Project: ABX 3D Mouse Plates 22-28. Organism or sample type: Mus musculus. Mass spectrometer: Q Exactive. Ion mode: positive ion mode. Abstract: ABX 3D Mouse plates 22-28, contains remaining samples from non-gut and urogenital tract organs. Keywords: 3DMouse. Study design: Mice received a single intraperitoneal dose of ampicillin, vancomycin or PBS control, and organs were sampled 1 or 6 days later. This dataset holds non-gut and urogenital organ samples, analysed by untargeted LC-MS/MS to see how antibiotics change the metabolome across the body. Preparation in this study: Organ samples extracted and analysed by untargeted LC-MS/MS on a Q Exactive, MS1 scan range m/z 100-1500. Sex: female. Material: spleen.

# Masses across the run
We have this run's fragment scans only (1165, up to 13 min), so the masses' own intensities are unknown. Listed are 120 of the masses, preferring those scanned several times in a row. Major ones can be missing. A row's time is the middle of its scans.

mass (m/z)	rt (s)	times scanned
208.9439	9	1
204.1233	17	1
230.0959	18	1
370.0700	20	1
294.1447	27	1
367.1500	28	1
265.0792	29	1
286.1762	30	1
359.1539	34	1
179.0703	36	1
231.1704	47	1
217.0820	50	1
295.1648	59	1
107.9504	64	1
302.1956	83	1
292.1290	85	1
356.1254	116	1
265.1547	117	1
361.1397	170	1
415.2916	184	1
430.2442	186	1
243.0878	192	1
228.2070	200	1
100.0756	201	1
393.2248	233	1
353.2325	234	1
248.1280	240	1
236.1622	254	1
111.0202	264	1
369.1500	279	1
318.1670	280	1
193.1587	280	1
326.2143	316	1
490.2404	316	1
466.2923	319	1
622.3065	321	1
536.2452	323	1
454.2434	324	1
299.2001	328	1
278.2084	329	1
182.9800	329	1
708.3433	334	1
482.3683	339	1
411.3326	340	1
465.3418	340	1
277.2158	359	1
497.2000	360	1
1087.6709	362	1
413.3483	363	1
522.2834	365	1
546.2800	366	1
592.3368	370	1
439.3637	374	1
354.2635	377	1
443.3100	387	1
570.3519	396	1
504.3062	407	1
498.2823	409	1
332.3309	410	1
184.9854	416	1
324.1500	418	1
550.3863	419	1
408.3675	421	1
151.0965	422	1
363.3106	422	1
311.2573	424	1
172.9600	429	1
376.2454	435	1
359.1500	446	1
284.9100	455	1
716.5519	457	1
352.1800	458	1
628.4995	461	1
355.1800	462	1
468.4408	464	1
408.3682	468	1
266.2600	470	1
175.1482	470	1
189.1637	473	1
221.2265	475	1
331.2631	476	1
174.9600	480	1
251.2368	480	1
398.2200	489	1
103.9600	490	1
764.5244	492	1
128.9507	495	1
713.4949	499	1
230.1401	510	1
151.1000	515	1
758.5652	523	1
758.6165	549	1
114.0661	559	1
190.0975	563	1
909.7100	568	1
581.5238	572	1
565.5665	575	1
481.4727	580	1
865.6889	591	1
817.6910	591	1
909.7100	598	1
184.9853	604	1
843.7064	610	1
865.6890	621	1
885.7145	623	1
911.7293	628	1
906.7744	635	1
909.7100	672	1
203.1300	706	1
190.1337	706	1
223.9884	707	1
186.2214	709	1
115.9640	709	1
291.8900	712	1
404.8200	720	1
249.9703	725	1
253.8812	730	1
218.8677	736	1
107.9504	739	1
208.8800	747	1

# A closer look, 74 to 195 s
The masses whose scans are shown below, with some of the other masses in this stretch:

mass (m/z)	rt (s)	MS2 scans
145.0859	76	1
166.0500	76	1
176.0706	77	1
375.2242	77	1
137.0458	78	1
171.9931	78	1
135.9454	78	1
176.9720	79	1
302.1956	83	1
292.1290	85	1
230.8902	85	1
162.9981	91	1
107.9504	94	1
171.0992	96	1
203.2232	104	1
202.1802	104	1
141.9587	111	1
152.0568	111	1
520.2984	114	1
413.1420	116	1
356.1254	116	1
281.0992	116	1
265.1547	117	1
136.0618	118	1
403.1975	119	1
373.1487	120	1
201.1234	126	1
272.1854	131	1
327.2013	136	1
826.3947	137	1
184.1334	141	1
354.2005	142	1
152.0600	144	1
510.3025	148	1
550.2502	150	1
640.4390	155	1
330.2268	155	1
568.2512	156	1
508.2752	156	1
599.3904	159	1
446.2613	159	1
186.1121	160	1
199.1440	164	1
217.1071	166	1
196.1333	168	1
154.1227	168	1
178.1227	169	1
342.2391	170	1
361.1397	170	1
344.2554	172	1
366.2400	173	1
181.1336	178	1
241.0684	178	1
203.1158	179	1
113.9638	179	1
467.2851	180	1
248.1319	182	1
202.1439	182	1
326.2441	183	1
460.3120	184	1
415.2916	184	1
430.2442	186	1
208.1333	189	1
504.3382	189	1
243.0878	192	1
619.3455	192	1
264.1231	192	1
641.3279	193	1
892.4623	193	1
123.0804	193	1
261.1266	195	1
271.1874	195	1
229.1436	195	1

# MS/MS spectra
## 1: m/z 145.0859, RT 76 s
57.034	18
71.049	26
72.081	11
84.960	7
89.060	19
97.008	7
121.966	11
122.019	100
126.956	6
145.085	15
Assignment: Composition C7H13O3+; not identified further. Much of the strong signal is not assigned to this ion.

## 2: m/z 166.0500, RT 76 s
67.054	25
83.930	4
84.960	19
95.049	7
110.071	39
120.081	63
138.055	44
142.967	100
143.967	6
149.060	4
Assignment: Composition C8H8NO3+; not identified further. This scan alone may not settle the call. Much of the strong signal is not assigned to this ion.

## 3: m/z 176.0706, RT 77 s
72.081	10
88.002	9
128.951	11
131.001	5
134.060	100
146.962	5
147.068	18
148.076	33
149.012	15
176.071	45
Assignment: Likely 5-Hydroxyindoleacetaldehyde, O=CCc1c[nH]c2ccc(O)cc12 (C10H9NO2, [M+H]+).
Fragment ions:
- m/z 176.071 precursor
- m/z 148.076 C9H10NO+ (loss of CO)
- m/z 147.068 C9H9NO+•
- m/z 134.060 C8H8NO+ (loss of C2H2O)
Structure candidates for C10H9NO2 [M+H]+, most likely first:
- 5-Hydroxyindoleacetaldehyde, O=CCc1c[nH]c2ccc(O)cc12: 0.72
- something else: 0.28

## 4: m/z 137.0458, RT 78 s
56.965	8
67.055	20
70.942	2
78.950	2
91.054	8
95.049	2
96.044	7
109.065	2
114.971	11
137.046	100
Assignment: Tentative composition C5H5N4O+.

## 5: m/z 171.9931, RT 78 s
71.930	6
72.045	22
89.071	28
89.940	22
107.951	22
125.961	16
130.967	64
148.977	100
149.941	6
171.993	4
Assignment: Likely inorganic or metal-containing ion.

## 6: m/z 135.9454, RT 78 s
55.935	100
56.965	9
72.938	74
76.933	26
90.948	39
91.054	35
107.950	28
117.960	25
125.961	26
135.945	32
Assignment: Likely inorganic or metal-containing ion.

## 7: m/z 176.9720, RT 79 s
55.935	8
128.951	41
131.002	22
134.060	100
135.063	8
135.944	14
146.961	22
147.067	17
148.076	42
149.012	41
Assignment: Likely inorganic or metal-containing ion. This scan alone may not settle the call.

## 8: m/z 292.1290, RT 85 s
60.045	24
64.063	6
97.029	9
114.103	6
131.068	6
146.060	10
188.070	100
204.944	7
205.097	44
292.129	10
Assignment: Likely NC(CO)C(=O)NC(Cc1c[nH]c2ccccc12)C(=O)O or a close isomer (C14H17N3O4, [M+H]+).
Fragment ions:
- m/z 292.129 precursor
- m/z 205.097 C11H13N2O2+ (loss of C3H5NO2)
- m/z 188.070 C11H10NO2+
- m/z 146.060 C9H8NO+
- m/z 114.103 C5H12N3+
- m/z 97.029 C5H5O2+
- m/z 60.045 C2H6NO+

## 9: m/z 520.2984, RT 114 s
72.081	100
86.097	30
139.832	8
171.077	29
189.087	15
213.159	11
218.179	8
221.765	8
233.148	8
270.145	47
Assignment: Tentatively Seryl-Threonyl-Valyl-Leucyl-Threonine, CC(C)CC(NC(=O)C(NC(=O)C(NC(=O)C(N)CO)C(C)O)C(C)C)C(=O)NC(C(=O)O)C(C)O or a related isomer (C22H41N5O9, [M+H]+). Class: Carboxylic acids and derivatives.
Fragment ions:
- m/z 270.145 C12H20N3O4+
- m/z 189.087 C7H13N2O4+
- m/z 171.077 C7H11N2O3+
- m/z 86.097 C5H12N+
- m/z 72.081 C4H10N+

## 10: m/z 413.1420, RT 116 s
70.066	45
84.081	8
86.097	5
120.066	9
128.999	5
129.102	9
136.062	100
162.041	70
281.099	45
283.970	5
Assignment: Likely N6-Threonylcarbamoyladenosine, CC(O)C(NC(=O)Nc1ncnc2c1ncn2C1OC(CO)C(O)C1O)C(=O)O (C15H20N6O8, [M+H]+).
Fragment ions:
- m/z 281.099 C10H13N6O4+
- m/z 162.041 C6H4N5O+
- m/z 136.062 C5H6N5+ protonated adenine
- m/z 129.102 C6H13N2O+
- m/z 120.066 C4H10NO3+
- m/z 86.097 C5H12N+
- m/z 84.081 C5H10N+
- m/z 70.066 C4H8N+
Structure candidates for C15H20N6O8 [M+H]+, most likely first:
- N6-Threonylcarbamoyladenosine, CC(O)C(NC(=O)Nc1ncnc2c1ncn2C1OC(CO)C(O)C1O)C(=O)O: 0.73
- something else: 0.27

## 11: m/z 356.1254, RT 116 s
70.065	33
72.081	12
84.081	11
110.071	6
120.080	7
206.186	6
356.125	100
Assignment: By mass alone: 120.080 C8H10N+, 110.071 C5H8N3+, 84.081 C5H10N+, 72.081 C4H10N+, 70.065 C4H8N+. Possible markers: 120.080 (phenylalanine immonium), 110.071 (histidine immonium), 84.081 (lysine or pipecolate immonium). Formula: undetermined. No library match.

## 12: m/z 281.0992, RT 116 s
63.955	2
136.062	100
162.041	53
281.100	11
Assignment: Ion C10H13N6O4+, likely [M+H]+ of C10H12N6O4; structure open.
Fragment ions:
- m/z 281.100 precursor
- m/z 162.041 C6H4N5O+
- m/z 136.062 C5H6N5+

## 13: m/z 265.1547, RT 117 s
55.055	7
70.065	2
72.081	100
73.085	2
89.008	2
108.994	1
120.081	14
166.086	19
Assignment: Likely Valylphenylalanine, CC(C)C(N)C(=O)NC(Cc1ccccc1)C(=O)O or a close isomer (C14H20N2O3, [M+H]+).
Fragment ions:
- m/z 166.086 C9H12NO2+ (loss of C5H9NO)
- m/z 120.081 C8H10N+
- m/z 72.081 C4H10N+
- m/z 55.055 C4H7+

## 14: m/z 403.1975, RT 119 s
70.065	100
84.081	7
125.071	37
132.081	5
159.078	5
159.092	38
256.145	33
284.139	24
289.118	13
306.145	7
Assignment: Tentatively CC(O)C(NC(=O)C(Cc1c[nH]c2ccccc12)NC(=O)C1CCCN1)C(=O)O or a related isomer (C20H26N4O5, [M+H]+).
Fragment ions:
- m/z 306.145 C15H20N3O4+ (loss of C5H7NO)
- m/z 289.118 C15H17N2O4+
- m/z 284.139 C16H18N3O2+
- m/z 256.145 C15H18N3O+
- m/z 159.092 C10H11N2+
- m/z 132.081 C9H10N+
- m/z 125.071 C6H9N2O+
- m/z 84.081 C5H10N+
- m/z 70.065 C4H8N+

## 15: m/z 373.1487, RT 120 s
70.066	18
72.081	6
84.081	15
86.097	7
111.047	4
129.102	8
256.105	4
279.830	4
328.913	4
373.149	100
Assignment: By mass alone: 129.102 C6H13N2O+, 86.097 C5H12N+, 84.081 C5H10N+, 72.081 C4H10N+, 70.066 C4H8N+. Possible markers: 86.097 (leucine or isoleucine immonium), 84.081 (lysine or pipecolate immonium), 70.066 (proline immonium). Formula: undetermined. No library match.

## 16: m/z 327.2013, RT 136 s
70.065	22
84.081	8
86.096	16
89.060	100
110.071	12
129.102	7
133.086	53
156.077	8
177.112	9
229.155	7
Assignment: By mass alone: 156.077 C6H10N3O2+, 133.086 C6H13O3+, 110.071 C5H8N3+, 89.060 C4H9O2+, 86.096 C5H12N+, 84.081 C5H10N+, 70.065 C4H8N+. Possible markers: 133.086 (polyethylene glycol unit), 89.060 (polyethylene glycol unit), 86.096 (leucine or isoleucine immonium). Formula: undetermined. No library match.

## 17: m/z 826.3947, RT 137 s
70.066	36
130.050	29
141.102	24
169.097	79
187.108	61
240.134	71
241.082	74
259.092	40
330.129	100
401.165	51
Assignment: Tentative composition C35H56N9O14+.
Fragment ions:
- m/z 259.092 C10H15N2O6+
- m/z 241.082 C10H13N2O5+
- m/z 240.134 C11H18N3O3+
- m/z 187.108 C8H15N2O3+
- m/z 169.097 C8H13N2O2+
- m/z 141.102 C7H13N2O+
- m/z 130.050 C5H8NO3+
- m/z 70.066 C4H8N+

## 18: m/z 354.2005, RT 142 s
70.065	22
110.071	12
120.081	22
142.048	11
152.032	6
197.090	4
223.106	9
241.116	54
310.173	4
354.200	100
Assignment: Ion C15H29N3NaO5+, likely [M+Na]+ of C15H29N3O5; structure open.
Fragment ions:
- m/z 354.200 precursor
- m/z 310.173 C13H25N3NaO4+ (loss of C2H4O)
- m/z 241.116 C9H18N2NaO4+
- m/z 223.106 C9H16N2NaO3+
- m/z 197.090 C7H14N2NaO3+
- m/z 152.032 C5H7NNaO3+
- m/z 142.048 C4H9NNaO3+
- m/z 120.081 C8H10N+
- m/z 110.071 C5H8N3+
- m/z 70.065 C4H8N+
Structure candidates for C15H29N3O5 [M+Na]+, most likely first:
- Val-Thr-Ile, CCC(C)C(NC(=O)C(NC(=O)C(N)C(C)C)C(C)O)C(=O)O: 0.11
- Val-Thr-Leu, CC(C)CC(NC(=O)C(NC(=O)C(N)C(C)C)C(C)O)C(=O)O: 0.03
- something else: 0.86

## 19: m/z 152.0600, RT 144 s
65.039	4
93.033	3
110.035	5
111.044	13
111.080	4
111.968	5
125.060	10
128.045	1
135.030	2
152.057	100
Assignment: By mass alone: 111.044 C6H7O2+. Formula: undetermined. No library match.

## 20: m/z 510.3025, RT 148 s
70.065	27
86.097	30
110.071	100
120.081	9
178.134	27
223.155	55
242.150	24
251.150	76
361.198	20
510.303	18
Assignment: Ion C23H40N7O6+, likely [M+H]+ of C23H39N7O6; structure open.
Fragment ions:
- m/z 510.303 precursor
- m/z 361.198 C17H25N6O3+
- m/z 242.150 C11H20N3O3+
- m/z 223.155 C11H19N4O+
- m/z 178.134 C10H16N3+
- m/z 120.081 C8H10N+
- m/z 110.071 C5H8N3+
- m/z 86.097 C5H12N+
- m/z 70.065 C4H8N+

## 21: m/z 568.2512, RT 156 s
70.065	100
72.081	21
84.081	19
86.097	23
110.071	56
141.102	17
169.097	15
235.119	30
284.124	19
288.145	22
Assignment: Ion C27H34N7O7+, likely [M+H]+ of C27H33N7O7; structure open.
Fragment ions:
- m/z 235.119 C11H15N4O2+
- m/z 169.097 C8H13N2O2+
- m/z 141.102 C7H13N2O+
- m/z 110.071 C5H8N3+
- m/z 86.097 C5H12N+
- m/z 84.081 C5H10N+
- m/z 72.081 C4H10N+
- m/z 70.065 C4H8N+
Structure candidates for C27H33N7O7 [M+H]+, most likely first:
- CC1NC(=O)C2CCCN2C(=O)C(Cc2cnc[nH]2)NC(=O)C(Cc2ccccc2)NC(=O)C(CC(=O)O)NC1=O (in silico): 0.17
- something else: 0.83

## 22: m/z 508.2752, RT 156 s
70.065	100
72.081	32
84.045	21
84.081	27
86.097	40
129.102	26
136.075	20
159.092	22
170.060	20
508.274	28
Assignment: Tentative composition C24H38N5O7+. This scan alone may not settle the call.
Fragment ions:
- m/z 508.274 precursor
- m/z 170.060 C11H8NO+
- m/z 159.092 C10H11N2+
- m/z 136.075 C8H10NO+
- m/z 129.102 C6H13N2O+
- m/z 86.097 C5H12N+
- m/z 84.081 C5H10N+
- m/z 84.045 C4H6NO+
- m/z 72.081 C4H10N+
- m/z 70.065 C4H8N+

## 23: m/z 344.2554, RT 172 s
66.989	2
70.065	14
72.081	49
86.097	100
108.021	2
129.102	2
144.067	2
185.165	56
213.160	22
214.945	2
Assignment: Ion C17H34N3O4+, likely [M+H]+ of C17H33N3O4; structure open.
Fragment ions:
- m/z 213.160 C11H21N2O2+
- m/z 185.165 C10H21N2O+
- m/z 86.097 C5H12N+
- m/z 72.081 C4H10N+
- m/z 70.065 C4H8N+
Structure candidates for C17H33N3O4 [M+H]+, most likely first:
- Val-Ile-Ile, CCC(C)C(NC(=O)C(NC(=O)C(N)C(C)C)C(C)CC)C(=O)O: 0.06
- Val-Ile-Leu, CCC(C)C(NC(=O)C(N)C(C)C)C(=O)NC(CC(C)C)C(=O)O: 0.04
- Val-Leu-Ile, CCC(C)C(NC(=O)C(CC(C)C)NC(=O)C(N)C(C)C)C(=O)O: 0.03
- something else: 0.87

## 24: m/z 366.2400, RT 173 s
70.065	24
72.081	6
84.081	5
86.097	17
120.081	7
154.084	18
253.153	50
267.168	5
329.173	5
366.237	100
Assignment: By mass alone: 120.081 C8H10N+, 86.097 C5H12N+, 84.081 C5H10N+, 72.081 C4H10N+, 70.065 C4H8N+. Possible markers: 86.097 (leucine or isoleucine immonium), 70.065 (proline immonium). Formula: undetermined. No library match.

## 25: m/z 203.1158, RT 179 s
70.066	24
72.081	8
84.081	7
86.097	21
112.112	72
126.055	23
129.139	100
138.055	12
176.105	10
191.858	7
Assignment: Composition C10H16N2NaO+; not identified further. Another ion of the same compound would help confirm this. Much of the strong signal is not assigned to this ion.

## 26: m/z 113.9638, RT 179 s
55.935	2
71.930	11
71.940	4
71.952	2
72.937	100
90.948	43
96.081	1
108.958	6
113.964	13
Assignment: Likely inorganic or metal-containing ion.

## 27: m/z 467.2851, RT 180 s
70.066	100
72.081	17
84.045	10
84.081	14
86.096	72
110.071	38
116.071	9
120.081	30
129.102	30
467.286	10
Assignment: Tentative composition C21H40N4NaO6+.
Fragment ions:
- m/z 467.286 precursor
- m/z 129.102 C6H13N2O+
- m/z 120.081 C8H10N+
- m/z 116.071 C5H10NO2+
- m/z 110.071 C5H8N3+
- m/z 86.096 C5H12N+
- m/z 84.081 C5H10N+
- m/z 84.045 C4H6NO+
- m/z 72.081 C4H10N+
- m/z 70.066 C4H8N+

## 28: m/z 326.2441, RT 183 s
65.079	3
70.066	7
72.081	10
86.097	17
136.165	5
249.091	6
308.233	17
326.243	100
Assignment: Tentative composition C17H32N3O3+.
Fragment ions:
- m/z 326.243 precursor
- m/z 308.233 C17H30N3O2+ (loss of H2O)
- m/z 86.097 C5H12N+
- m/z 72.081 C4H10N+
- m/z 70.066 C4H8N+

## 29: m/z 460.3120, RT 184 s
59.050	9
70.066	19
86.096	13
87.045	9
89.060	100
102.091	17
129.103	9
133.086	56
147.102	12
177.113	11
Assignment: Ion C20H46NO10+, likely [M+NH4]+ of C20H42O10; structure open.
Fragment ions:
- m/z 177.113 C8H17O4+
- m/z 147.102 C7H15O3+
- m/z 133.086 C6H13O3+
- m/z 89.060 C4H9O2+
- m/z 87.045 C4H7O2+
- m/z 59.050 C3H7O+

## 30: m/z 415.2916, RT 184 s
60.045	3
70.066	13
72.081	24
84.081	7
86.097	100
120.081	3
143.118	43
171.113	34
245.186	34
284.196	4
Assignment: Tentatively CC(C)CC(NC(=O)C(CC(C)C)NC(=O)C(NC(=O)C(C)N)C(C)C)C(=O)O or a related isomer (C20H38N4O5, [M+H]+).
Fragment ions:
- m/z 245.186 C12H25N2O3+
- m/z 171.113 C8H15N2O2+
- m/z 143.118 C7H15N2O+
- m/z 86.097 C5H12N+
- m/z 84.081 C5H10N+
- m/z 72.081 C4H10N+
- m/z 70.066 C4H8N+

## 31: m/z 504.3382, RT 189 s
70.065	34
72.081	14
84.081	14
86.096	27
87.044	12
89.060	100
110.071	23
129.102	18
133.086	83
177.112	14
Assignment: Tentative composition C22H50NO11+.
Fragment ions:
- m/z 177.112 C8H17O4+
- m/z 133.086 C6H13O3+
- m/z 89.060 C4H9O2+
- m/z 87.044 C4H7O2+

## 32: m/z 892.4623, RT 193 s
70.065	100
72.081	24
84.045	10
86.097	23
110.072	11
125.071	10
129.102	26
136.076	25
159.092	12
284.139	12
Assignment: Tentatively CC(C)C(N)C(=O)NC(C(=O)NC(Cc1ccc(O)cc1)C(=O)N1CCCC1C(=O)NC(Cc1c[nH]c2ccccc12)C(=O)NC(C(=O)NC(CCC(N)=O)C(=O)O)C(C)O)C(C)C or a related isomer (C44H61N9O11, [M+H]+).
Fragment ions:
- m/z 284.139 C16H18N3O2+
- m/z 159.092 C10H11N2+
- m/z 136.076 C8H10NO+
- m/z 129.102 C6H13N2O+
- m/z 125.071 C6H9N2O+
- m/z 110.072 C5H8N3+
- m/z 86.097 C5H12N+
- m/z 84.045 C4H6NO+
- m/z 72.081 C4H10N+
- m/z 70.065 C4H8N+

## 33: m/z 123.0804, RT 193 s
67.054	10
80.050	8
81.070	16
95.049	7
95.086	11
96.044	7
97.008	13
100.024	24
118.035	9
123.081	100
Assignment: Ion C8H11O+, likely [M+H]+ of C8H10O; structure open.

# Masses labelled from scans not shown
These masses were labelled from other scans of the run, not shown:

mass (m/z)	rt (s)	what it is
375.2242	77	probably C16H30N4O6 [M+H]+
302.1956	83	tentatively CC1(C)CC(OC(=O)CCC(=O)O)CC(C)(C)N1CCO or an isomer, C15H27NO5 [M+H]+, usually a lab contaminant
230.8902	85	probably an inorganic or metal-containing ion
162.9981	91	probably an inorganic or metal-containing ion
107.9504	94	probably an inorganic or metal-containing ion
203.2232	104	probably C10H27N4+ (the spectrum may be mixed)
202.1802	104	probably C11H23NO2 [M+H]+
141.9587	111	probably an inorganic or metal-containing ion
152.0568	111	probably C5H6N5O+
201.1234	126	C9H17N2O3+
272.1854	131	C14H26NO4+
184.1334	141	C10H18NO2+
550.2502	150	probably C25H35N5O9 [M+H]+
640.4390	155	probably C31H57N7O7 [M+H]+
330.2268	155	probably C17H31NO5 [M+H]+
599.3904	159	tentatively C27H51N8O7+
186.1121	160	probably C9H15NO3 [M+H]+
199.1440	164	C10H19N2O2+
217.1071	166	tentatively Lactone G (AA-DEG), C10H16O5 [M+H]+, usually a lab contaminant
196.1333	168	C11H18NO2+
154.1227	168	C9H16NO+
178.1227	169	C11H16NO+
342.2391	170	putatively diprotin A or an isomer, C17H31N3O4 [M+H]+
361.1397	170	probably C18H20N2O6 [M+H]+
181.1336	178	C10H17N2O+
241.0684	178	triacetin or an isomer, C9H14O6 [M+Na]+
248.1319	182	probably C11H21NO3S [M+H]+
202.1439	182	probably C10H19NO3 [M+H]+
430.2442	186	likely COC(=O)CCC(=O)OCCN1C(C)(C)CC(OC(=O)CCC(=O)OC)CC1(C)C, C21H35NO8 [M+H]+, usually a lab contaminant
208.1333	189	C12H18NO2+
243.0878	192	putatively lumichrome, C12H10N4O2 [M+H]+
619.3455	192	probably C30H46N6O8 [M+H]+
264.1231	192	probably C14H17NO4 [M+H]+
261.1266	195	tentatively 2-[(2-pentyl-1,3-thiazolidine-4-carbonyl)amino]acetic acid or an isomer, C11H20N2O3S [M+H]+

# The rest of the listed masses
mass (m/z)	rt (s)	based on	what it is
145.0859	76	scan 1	probably C7H13O3+ (the spectrum may be mixed)
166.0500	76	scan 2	probably C8H8NO3+ (the spectrum may be mixed)
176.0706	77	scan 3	likely 5-Hydroxyindoleacetaldehyde, C10H9NO2 [M+H]+
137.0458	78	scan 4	tentatively C5H5N4O+
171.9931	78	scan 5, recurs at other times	probably an inorganic or metal-containing ion (perhaps background, or a peak's tail)
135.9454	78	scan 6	probably an inorganic or metal-containing ion
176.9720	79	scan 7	probably an inorganic or metal-containing ion
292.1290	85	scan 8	likely NC(CO)C(=O)NC(Cc1c[nH]c2ccccc12)C(=O)O or an isomer, C14H17N3O4 [M+H]+
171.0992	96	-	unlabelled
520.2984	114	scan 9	tentatively Seryl-Threonyl-Valyl-Leucyl-Threonine or an isomer, C22H41N5O9 [M+H]+
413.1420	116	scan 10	likely N6-Threonylcarbamoyladenosine, C15H20N6O8 [M+H]+
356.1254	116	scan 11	unlabelled
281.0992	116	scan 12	probably C10H12N6O4 [M+H]+
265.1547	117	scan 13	likely Valylphenylalanine or an isomer, C14H20N2O3 [M+H]+
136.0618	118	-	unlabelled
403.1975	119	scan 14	tentatively CC(O)C(NC(=O)C(Cc1c[nH]c2ccccc12)NC(=O)C1CCCN1)C(=O)O or an isomer, C20H26N4O5 [M+H]+
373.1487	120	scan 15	unlabelled
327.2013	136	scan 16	unlabelled
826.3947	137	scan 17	tentatively C35H56N9O14+
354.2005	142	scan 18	probably C15H29N3O5 [M+Na]+
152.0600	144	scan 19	unlabelled
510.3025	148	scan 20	probably C23H39N7O6 [M+H]+
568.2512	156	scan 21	probably C27H33N7O7 [M+H]+
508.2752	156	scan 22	tentatively C24H38N5O7+
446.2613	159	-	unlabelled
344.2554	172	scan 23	probably C17H33N3O4 [M+H]+
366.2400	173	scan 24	unlabelled
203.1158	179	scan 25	probably C10H16N2NaO+ (the spectrum may be mixed)
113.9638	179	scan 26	probably an inorganic or metal-containing ion
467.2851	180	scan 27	tentatively C21H40N4NaO6+
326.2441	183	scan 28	tentatively C17H32N3O3+
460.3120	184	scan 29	probably C20H42O10 [M+NH4]+
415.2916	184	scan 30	tentatively CC(C)CC(NC(=O)C(CC(C)C)NC(=O)C(NC(=O)C(C)N)C(C)C)C(=O)O or an isomer, C20H38N4O5 [M+H]+
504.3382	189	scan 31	tentatively C22H50NO11+
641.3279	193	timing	probably [M+Na]+ of the molecule that gives 619.3455 (C30H46N6O8)
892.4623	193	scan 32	tentatively CC(C)C(N)C(=O)NC(C(=O)NC(Cc1ccc(O)cc1)C(=O)N1CCCC1C(=O)NC(Cc1c[nH]c2ccccc12)C(=O)NC(C(=O)NC(CCC(N)=O)C(=O)O)C(C)O)C(C)C or an isomer, C44H61N9O11 [M+H]+
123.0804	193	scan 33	probably C8H10O [M+H]+
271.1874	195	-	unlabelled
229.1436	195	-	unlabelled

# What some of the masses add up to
- At 192 s, 2 masses probably come from one molecule, C30H46N6O8: 619.3455 [M+H]+ and 641.3279 [M+Na]+.